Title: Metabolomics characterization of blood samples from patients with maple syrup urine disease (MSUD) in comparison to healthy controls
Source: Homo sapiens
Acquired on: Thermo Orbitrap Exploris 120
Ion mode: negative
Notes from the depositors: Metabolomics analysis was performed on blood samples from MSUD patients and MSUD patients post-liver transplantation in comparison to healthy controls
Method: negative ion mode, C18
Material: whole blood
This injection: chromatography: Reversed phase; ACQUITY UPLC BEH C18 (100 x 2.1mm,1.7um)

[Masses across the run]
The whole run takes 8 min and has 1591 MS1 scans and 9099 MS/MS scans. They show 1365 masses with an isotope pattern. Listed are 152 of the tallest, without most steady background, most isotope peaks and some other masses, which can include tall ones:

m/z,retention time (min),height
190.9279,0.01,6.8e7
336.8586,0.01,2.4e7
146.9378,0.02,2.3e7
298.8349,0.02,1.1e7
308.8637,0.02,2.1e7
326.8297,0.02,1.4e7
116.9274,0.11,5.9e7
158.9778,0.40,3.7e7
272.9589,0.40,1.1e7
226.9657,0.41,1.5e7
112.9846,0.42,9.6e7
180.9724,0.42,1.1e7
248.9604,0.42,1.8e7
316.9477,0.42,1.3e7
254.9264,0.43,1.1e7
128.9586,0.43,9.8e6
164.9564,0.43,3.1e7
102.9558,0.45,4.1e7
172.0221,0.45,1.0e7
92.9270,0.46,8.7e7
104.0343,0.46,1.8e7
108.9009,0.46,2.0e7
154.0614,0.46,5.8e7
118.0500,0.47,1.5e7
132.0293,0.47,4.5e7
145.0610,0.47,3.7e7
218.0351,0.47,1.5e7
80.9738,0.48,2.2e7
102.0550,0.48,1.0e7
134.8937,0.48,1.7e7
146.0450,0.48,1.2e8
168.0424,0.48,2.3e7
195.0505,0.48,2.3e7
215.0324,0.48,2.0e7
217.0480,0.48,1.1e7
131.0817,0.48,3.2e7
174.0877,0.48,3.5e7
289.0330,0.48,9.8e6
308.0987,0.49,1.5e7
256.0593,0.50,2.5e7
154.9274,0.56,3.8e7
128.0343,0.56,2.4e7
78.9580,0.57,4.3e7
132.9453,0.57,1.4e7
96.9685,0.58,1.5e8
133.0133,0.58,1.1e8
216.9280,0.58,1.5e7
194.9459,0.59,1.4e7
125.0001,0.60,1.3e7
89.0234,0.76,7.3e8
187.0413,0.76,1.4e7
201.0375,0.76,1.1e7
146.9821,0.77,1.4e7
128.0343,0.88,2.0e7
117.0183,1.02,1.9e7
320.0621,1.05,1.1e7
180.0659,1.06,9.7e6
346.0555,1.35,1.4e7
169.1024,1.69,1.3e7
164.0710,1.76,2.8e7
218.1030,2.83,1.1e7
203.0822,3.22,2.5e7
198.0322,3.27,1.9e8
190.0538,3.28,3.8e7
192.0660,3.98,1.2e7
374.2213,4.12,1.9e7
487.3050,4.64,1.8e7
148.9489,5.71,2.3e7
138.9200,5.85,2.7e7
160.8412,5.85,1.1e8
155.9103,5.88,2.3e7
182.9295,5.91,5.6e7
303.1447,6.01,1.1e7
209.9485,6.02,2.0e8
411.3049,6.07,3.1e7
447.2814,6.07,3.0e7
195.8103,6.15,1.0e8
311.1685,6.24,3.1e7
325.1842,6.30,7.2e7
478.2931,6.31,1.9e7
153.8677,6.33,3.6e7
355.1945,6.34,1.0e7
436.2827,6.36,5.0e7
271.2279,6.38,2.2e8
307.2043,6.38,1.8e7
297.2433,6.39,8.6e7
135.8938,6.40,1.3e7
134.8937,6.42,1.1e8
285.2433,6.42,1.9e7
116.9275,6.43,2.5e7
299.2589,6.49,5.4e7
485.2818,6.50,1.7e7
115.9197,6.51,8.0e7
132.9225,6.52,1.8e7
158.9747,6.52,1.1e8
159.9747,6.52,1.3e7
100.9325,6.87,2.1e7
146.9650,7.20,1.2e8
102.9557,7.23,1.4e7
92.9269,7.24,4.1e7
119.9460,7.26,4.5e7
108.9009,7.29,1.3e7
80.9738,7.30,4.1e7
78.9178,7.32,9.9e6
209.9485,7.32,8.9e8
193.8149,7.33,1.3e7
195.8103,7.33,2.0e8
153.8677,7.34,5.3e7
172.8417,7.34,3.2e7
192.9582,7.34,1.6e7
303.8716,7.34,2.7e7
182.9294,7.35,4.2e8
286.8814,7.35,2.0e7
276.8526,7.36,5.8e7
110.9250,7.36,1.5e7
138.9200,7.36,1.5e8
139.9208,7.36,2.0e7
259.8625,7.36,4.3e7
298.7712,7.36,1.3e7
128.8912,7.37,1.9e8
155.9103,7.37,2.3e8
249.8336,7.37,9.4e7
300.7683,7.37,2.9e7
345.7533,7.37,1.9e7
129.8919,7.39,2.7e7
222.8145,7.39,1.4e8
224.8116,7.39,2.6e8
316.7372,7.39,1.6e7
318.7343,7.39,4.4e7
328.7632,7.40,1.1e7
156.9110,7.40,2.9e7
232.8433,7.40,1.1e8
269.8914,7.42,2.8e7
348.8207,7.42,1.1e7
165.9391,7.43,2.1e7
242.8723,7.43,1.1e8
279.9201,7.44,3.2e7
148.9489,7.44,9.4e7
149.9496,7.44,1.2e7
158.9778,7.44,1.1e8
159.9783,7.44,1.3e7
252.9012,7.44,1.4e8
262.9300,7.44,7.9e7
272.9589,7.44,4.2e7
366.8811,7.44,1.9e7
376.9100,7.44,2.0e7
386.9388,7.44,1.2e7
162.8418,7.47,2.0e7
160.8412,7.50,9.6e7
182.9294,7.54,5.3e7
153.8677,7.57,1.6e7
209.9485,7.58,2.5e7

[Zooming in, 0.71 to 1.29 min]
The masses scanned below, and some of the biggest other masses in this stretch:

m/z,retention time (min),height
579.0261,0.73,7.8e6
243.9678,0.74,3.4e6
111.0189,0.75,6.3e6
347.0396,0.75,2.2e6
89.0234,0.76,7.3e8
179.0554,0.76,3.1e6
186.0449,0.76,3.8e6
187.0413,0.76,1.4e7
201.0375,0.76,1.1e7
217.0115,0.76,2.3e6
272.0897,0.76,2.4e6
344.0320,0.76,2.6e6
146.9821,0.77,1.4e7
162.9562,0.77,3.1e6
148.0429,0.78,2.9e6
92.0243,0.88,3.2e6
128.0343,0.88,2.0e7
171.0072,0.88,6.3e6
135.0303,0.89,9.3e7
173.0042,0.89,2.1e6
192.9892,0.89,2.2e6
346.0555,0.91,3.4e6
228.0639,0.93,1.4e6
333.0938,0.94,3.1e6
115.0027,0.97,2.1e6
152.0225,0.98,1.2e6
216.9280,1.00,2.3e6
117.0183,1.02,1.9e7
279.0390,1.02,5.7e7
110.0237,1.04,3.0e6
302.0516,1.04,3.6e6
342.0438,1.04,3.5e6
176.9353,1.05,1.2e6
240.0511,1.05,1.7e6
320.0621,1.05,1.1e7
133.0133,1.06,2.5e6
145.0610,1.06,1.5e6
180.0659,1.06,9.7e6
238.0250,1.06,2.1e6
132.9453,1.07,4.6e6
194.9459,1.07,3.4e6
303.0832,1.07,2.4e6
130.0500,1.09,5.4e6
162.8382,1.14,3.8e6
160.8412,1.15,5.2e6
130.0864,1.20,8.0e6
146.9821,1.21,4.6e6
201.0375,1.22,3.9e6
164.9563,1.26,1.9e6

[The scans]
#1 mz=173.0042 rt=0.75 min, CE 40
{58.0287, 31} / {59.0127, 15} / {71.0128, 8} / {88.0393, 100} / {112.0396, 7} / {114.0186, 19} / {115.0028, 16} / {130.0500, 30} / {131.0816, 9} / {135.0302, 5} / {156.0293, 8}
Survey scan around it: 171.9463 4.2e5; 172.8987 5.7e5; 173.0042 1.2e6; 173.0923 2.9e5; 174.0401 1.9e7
Unassigned.

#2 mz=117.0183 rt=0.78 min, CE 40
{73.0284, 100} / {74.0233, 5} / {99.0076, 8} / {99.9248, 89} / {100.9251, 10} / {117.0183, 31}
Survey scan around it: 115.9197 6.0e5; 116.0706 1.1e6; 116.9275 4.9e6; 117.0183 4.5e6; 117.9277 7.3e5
Precursor loses CO2 to 73.0284. The spectrum may be mixed.

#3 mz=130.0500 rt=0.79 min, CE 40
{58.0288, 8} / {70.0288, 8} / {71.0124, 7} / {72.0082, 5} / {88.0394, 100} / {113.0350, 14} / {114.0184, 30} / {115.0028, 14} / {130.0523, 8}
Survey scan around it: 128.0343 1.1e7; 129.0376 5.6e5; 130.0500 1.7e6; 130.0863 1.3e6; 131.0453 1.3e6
C5H8NO3-; most likely C5H9NO3 as [M-H]-. No structure assigned. Confidence 0.88.
Peaks:
  m/z 114.0184 C4H4NO3-
  m/z 88.0394 C3H6NO2-
  m/z 72.0082 C2H2NO2-
  m/z 71.0124 C3H3O2-
  m/z 70.0288 C3H4NO-
  m/z 58.0288 C2H4NO-
Chance of each structure for C5H9NO3 [M-H]-:
  N-acetylalanine, CC(=O)NC(C)C(=O)O 0.45
  2-(1-hydroxyethenylamino)propanoic acid, C=C(O)NC(C)C(=O)O 0.04
  not listed 0.51

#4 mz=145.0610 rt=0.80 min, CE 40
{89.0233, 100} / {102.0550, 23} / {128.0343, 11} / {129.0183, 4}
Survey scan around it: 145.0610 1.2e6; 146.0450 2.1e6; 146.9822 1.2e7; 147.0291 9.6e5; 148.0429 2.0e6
C5H9N2O3-; most likely C5H10N2O3 as [M-H]-. No structure assigned. Confidence 0.86.
Peaks:
  m/z 128.0343 C5H6NO3-
  m/z 102.0550 C4H8NO2-
  m/z 89.0233 C3H5O3-

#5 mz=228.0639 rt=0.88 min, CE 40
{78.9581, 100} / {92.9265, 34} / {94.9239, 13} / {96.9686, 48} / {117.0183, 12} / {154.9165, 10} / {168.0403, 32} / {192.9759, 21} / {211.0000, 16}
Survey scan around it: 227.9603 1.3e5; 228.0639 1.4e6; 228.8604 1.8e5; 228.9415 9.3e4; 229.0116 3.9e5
Ion formula C6H15NO6P-; adduct and structure open. Confidence 1.00.
Peaks:
  m/z 96.9686 H2O4P-
  m/z 78.9581 O3P-

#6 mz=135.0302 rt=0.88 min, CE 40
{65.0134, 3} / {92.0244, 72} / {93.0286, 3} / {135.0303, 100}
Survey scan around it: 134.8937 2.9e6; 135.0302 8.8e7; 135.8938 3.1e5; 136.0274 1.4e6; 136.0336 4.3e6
Precursor loses HNCO to 92.0244.

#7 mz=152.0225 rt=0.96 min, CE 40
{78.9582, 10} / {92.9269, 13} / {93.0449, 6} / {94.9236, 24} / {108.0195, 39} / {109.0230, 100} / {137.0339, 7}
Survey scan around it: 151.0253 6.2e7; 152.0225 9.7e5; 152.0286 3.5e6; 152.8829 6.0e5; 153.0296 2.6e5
Unassigned. The spectrum may be mixed.

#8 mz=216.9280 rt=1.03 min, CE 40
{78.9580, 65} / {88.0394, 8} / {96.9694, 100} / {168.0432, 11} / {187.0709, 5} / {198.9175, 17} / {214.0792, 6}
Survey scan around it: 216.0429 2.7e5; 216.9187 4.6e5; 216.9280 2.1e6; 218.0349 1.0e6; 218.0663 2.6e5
Precursor loses H2O to 198.9175.

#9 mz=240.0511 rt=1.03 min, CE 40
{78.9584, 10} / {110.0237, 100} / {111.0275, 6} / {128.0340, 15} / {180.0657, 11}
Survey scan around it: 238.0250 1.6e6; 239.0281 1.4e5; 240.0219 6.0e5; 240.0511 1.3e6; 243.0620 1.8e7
Ion formula C10H10NO6-; adduct and structure open. Confidence 0.99.
Peaks:
  m/z 128.0340 C5H6NO3-
  m/z 110.0237 C5H4NO2-

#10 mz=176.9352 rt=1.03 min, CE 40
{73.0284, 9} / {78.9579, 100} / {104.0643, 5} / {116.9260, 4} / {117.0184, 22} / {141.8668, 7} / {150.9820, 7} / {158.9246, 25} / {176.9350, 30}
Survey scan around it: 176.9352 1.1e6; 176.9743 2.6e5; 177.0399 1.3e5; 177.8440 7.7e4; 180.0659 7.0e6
Precursor loses H2O to 158.9246, H3PO4 to 78.9579.

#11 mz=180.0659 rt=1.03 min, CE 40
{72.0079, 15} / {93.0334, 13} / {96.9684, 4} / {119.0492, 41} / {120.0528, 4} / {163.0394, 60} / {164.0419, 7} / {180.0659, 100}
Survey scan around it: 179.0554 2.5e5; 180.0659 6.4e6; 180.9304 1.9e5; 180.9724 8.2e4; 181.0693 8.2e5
[M-H]- of Tyrosine (C9H11NO3); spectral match. NC(Cc1ccc(O)cc1)C(=O)O.
Peaks:
  m/z 180.0659 C9H10NO3- (precursor)
  m/z 163.0394 C9H7O3-
  m/z 119.0492 C8H7O-
  m/z 93.0334 C6H5O- (*c1ccc(O)cc1)
  m/z 72.0079 C2H2NO2-

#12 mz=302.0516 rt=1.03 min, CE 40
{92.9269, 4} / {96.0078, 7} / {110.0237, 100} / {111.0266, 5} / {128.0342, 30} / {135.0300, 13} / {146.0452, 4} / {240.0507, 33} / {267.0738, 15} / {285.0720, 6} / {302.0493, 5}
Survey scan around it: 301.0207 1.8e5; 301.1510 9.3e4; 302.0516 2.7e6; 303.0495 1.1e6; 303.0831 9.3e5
Ion formula C11H12NO9-; adduct and structure open. This ion alone may not settle the call. Confidence 0.96.
Peaks:
  m/z 302.0493 C11H12NO9- (precursor)
  m/z 146.0452 C5H8NO4-
  m/z 128.0342 C5H6NO3-
  m/z 110.0237 C5H4NO2-
  m/z 96.0078 C4H2NO2-

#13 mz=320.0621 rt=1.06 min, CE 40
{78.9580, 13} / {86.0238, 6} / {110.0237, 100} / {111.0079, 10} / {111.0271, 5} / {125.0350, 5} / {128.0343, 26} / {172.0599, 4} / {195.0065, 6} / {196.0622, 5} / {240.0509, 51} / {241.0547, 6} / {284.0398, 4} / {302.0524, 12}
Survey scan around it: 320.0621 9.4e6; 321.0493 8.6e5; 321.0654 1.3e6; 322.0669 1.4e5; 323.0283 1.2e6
C11H14NO10-; most likely C11H15NO10 as [M-H]-. No structure assigned. Confidence 0.98.
Peaks:
  m/z 284.0398 C11H10NO8-
  m/z 172.0599 C7H10NO4-
  m/z 128.0343 C5H6NO3-
  m/z 111.0079 C5H3O3-
  m/z 110.0237 C5H4NO2-
  m/z 86.0238 C3H4NO2-
Chance of each structure for C11H15NO10 [M-H]-:
  O=C(O)CCC(NC(=O)CC(O)(CC(=O)O)C(=O)O)C(=O)O 0.47
  O=C(O)CCC(NC(=O)C(O)(CC(=O)O)CC(=O)O)C(=O)O 0.30
  not listed 0.23

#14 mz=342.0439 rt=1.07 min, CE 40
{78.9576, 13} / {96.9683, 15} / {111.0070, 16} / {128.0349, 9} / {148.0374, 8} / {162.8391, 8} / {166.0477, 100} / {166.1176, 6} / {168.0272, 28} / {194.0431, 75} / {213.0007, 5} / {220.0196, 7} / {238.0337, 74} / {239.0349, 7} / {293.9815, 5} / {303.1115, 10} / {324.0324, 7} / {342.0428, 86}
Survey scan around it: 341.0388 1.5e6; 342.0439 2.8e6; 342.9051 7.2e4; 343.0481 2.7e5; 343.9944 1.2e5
Appears at about the same time as scan 13, and the two masses fit one molecule, C11H15NO10, as [M-H]- there and [M+Na-2H]- here. The ion is then C11H13NNaO10-.
Peaks:
  m/z 342.0428 C11H13NNaO10- (precursor)
  m/z 324.0324 C11H11NNaO9-
  m/z 238.0337 C10H8NO6-
  m/z 213.0007 C6H6NaO7-
  m/z 168.0272 C5H7NNaO4-
  m/z 166.0477 C6H9NNaO3-
  m/z 148.0374 C6H7NNaO2-
  m/z 128.0349 C5H6NO3-
  m/z 111.0070 C5H3O3-

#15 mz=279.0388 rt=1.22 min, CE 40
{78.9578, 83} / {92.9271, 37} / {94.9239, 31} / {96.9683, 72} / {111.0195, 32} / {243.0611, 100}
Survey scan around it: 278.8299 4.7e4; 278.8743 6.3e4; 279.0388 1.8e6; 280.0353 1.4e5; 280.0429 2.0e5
Likely inorganic or metal-containing ion. Confidence 0.80.

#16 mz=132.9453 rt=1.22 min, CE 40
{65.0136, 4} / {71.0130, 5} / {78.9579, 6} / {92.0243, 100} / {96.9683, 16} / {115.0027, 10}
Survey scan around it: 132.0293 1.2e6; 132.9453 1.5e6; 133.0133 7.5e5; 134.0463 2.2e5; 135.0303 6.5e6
Precursor loses HCl to 96.9683.

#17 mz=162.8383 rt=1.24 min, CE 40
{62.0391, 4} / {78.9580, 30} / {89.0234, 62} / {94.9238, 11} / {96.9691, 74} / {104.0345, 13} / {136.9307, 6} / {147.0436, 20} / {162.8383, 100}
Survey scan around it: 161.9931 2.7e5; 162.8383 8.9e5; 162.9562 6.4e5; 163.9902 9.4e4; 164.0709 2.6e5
Not annotated.

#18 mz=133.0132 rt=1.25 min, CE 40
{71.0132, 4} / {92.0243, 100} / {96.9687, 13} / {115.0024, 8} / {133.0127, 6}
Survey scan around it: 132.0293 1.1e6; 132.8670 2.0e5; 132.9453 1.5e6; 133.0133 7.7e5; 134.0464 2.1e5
Unknown. The spectrum may be mixed.

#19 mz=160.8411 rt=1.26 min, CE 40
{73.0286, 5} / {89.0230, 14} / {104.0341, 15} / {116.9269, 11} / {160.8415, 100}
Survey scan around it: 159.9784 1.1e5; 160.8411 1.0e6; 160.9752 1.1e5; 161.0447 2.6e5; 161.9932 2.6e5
Likely inorganic or metal-containing ion. This scan alone may not settle the call. Confidence 0.78.

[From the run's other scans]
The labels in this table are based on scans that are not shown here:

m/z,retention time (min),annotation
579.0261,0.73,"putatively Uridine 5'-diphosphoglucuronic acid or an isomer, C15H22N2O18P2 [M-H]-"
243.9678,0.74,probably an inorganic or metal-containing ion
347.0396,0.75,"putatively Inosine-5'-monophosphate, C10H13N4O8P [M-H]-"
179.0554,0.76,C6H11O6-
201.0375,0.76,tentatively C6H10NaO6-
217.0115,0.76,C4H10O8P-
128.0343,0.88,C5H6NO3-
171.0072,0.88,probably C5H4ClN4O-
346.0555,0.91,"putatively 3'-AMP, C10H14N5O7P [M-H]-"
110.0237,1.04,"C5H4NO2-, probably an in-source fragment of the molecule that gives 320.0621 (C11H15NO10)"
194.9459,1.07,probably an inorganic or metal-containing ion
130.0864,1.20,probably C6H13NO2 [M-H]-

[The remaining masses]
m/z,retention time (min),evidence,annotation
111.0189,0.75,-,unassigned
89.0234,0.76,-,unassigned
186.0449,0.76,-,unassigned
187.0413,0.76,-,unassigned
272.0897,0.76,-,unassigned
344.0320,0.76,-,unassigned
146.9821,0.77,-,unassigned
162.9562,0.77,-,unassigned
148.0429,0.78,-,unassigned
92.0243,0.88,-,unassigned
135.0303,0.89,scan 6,unassigned
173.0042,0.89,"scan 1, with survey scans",probably an isotope peak of 171.0072
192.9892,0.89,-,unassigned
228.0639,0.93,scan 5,C6H15NO6P-
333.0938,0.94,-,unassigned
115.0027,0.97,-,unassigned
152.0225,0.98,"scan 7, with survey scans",probably an isotope peak of 151.0253
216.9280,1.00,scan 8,unassigned
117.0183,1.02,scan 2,unassigned
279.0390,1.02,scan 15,probably an inorganic or metal-containing ion
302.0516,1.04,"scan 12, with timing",probably [M-H-H2O]- of the molecule that gives 320.0621 (C11H15NO10)
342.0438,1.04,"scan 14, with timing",probably [M+Na-2H]- of the molecule that gives 320.0621 (C11H15NO10)
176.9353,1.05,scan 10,unassigned
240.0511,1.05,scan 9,C10H10NO6-
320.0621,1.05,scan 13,probably C11H15NO10 [M-H]-
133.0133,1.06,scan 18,unassigned
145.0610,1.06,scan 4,probably C5H10N2O3 [M-H]-
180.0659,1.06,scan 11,"putatively Tyrosine, C9H11NO3 [M-H]-"
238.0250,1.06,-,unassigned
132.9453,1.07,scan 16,unassigned
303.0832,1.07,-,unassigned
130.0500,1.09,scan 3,probably C5H9NO3 [M-H]-
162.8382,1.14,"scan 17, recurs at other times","unassigned (perhaps background, or a peak's tail)"
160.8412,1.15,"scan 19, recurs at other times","probably an inorganic or metal-containing ion (perhaps background, or a peak's tail)"
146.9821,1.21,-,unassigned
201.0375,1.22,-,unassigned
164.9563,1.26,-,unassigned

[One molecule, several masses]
- At 1.05 min, 4 masses probably come from one molecule, C11H15NO10: 320.0621 [M-H]-, 342.0438 [M+Na-2H]-, 302.0516 [M-H-H2O]- and 110.0237 fragment.